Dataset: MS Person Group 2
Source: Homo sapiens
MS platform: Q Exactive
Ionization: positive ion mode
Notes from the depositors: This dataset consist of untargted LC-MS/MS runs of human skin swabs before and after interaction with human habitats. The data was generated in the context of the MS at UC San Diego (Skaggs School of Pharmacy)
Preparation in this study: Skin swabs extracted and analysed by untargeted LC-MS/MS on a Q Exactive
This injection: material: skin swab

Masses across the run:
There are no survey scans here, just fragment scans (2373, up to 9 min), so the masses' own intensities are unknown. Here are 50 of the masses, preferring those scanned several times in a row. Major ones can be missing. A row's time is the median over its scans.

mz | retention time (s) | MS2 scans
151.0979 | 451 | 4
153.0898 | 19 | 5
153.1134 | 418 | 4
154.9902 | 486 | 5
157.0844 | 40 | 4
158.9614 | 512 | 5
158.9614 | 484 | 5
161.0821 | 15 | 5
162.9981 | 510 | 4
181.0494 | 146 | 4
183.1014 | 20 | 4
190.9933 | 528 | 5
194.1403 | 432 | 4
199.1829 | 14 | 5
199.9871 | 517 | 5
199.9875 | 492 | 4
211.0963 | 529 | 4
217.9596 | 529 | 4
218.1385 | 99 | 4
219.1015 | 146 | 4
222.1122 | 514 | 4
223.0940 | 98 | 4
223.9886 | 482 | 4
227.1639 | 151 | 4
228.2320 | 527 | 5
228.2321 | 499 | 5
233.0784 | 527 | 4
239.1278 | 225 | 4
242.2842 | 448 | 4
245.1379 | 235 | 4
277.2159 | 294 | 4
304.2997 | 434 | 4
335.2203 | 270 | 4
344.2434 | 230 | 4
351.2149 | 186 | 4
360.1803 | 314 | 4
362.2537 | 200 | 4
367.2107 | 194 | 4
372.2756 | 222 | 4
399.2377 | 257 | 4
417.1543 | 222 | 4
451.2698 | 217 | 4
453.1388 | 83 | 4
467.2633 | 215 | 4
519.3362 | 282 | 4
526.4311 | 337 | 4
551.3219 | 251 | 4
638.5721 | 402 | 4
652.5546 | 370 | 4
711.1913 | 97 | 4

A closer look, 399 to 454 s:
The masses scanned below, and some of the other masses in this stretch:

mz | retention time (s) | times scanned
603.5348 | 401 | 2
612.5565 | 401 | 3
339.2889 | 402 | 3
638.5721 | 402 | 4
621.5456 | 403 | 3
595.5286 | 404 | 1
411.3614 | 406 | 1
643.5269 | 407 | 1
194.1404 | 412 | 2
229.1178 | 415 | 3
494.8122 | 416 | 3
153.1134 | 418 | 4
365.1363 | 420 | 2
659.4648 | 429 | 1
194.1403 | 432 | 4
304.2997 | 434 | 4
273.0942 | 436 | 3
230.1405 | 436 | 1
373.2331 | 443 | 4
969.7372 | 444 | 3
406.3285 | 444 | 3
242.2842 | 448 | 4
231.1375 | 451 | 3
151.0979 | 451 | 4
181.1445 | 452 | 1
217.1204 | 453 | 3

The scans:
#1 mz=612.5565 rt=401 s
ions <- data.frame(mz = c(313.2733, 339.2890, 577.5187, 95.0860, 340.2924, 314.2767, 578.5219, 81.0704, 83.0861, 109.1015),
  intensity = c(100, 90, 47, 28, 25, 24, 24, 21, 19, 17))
[M+NH4]+ of DG 16:0_18:1, C37H70O5 (rule-based lipid annotation). Double-bond positions are not determined.
Annotated peaks:
  81.0704: C6H9+
  83.0861: C6H11+
  95.0860: C7H11+
  109.1015: C8H13+
  313.2733: C19H37O3+
  339.2890: C21H39O3+
  577.5187: C37H69O4+

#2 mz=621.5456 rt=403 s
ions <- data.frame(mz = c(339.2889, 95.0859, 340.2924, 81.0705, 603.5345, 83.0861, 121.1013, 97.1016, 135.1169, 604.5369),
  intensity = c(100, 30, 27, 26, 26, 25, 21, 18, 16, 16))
Ion formula probably C39H73O5+.
Annotated peaks:
  81.0705: C6H9+
  83.0861: C6H11+
  95.0859: C7H11+
  97.1016: C7H13+
  135.1169: C10H15+
  339.2889: C21H39O3+
  603.5345: C39H71O4+

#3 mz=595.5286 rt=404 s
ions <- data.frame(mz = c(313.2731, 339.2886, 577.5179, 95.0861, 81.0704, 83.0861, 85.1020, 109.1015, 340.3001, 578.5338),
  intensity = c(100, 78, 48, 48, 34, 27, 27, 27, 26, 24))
Elutes with scan 1, and the two masses fit one molecule, C37H70O5, as [M+NH4]+ there and [M+H]+ here. The ion is then C37H71O5+.
Annotated peaks:
  81.0704: C6H9+
  83.0861: C6H11+
  85.1020: C6H13+
  95.0861: C7H11+
  109.1015: C8H13+
  313.2731: C19H37O3+
  339.2886: C21H39O3+
  577.5179: C37H69O4+

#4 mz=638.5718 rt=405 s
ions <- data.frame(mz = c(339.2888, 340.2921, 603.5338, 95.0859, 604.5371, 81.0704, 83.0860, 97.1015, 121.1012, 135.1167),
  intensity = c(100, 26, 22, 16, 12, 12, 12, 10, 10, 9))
[M+NH4]+ of DG 18:1_18:1, C39H72O5 (rule-based lipid annotation).
Annotated peaks:
  81.0704: C6H9+
  83.0860: C6H11+
  95.0859: C7H11+
  97.1015: C7H13+
  135.1167: C10H15+
  339.2888: C21H39O3+
  603.5338: C39H71O4+

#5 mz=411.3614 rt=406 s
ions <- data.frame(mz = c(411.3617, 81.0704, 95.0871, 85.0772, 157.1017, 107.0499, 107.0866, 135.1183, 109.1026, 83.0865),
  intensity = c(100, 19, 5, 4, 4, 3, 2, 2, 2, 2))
Ion formula probably C29H47O+. Estimated probability 0.64.
Candidates for C29H46O [M+H]+, with the chance of each:
  Stigmasta-3,5-dien-7-one, CCC(CCC(C)C1CCC2C3C(=O)C=C4C=CCCC4(C)C3CCC12C)C(C)C, p=0.32
  CCC(CCC(C)C1CCC2C3=CC=C4CC(O)C=CC4(C)C3CCC21C)C(C)C, p=0.07
  other, p=0.61
Annotated peaks:
  81.0704: C6H9+
  83.0865: C6H11+
  107.0499: C7H7O+
  107.0866: C8H11+
  157.1017: C12H13+
  411.3617: precursor

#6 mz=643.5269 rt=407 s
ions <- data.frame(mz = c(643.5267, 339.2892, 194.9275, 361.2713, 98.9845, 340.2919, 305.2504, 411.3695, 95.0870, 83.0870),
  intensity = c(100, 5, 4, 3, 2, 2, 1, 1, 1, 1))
Ion formula probably C39H72NaO5+.
Annotated peaks:
  339.2892: C21H39O3+
  361.2713: C21H38NaO3+
  643.5267: precursor

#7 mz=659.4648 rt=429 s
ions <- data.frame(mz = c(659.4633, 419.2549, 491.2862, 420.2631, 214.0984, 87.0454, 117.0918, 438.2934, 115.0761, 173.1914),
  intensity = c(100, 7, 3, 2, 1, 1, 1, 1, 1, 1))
By mass alone: 117.0918 C6H13O2+, 115.0761 C6H11O2+.

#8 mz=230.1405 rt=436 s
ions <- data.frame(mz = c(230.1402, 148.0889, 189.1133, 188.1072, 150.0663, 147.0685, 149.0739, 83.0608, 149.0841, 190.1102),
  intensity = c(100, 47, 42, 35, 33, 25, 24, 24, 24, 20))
Ion formula probably C12H16N5+. This ion alone may not settle the call. Some main peaks are unassigned, so the spectrum may be mixed.

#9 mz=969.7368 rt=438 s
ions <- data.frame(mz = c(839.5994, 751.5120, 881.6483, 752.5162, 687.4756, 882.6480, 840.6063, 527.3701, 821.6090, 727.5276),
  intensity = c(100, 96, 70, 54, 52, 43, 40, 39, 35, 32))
No annotation.

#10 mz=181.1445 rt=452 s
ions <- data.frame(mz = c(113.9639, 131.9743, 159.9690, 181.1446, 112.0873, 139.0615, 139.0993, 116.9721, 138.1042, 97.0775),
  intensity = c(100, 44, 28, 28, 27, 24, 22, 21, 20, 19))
Ion formula probably C9H17N4+. This spectrum alone may not be enough to confirm it. Some main peaks are unassigned, so the spectrum may be mixed.

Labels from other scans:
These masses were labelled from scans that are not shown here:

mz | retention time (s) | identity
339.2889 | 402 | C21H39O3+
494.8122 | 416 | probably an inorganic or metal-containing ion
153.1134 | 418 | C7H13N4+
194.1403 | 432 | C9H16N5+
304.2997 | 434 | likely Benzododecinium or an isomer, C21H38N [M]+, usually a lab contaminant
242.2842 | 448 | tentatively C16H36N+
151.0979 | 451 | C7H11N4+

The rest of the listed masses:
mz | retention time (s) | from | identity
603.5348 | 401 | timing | probably [M+H-H2O]+ of the molecule that gives 638.5721 (DG 18:1_18:1)
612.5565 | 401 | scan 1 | DG 16:0_18:1, C37H70O5 [M+NH4]+
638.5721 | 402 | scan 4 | DG 18:1_18:1, C39H72O5 [M+NH4]+
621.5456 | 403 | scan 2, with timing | probably [M+H]+ of the molecule that gives 638.5721 (DG 18:1_18:1)
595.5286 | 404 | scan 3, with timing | probably [M+H]+ of the molecule that gives 612.5565 (DG 16:0_18:1)
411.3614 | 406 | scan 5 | tentatively C29H47O+
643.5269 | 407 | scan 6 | tentatively C39H72NaO5+
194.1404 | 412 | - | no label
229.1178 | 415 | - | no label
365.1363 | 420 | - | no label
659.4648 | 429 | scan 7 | no label
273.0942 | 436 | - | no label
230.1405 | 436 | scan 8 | tentatively C12H16N5+ (the spectrum may be mixed)
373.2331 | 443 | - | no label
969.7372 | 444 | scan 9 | no label
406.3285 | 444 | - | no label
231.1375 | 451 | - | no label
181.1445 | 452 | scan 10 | tentatively C9H17N4+ (the spectrum may be mixed)
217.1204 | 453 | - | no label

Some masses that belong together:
- At 401 s, 2 masses probably come from one molecule, DG 16:0_18:1 (C37H70O5): 612.5565 [M+NH4]+ and 595.5286 [M+H]+.
- At 402 s, 3 masses probably come from one molecule, DG 18:1_18:1 (C39H72O5): 638.5721 [M+NH4]+, 621.5456 [M+H]+ and 603.5348 [M+H-H2O]+.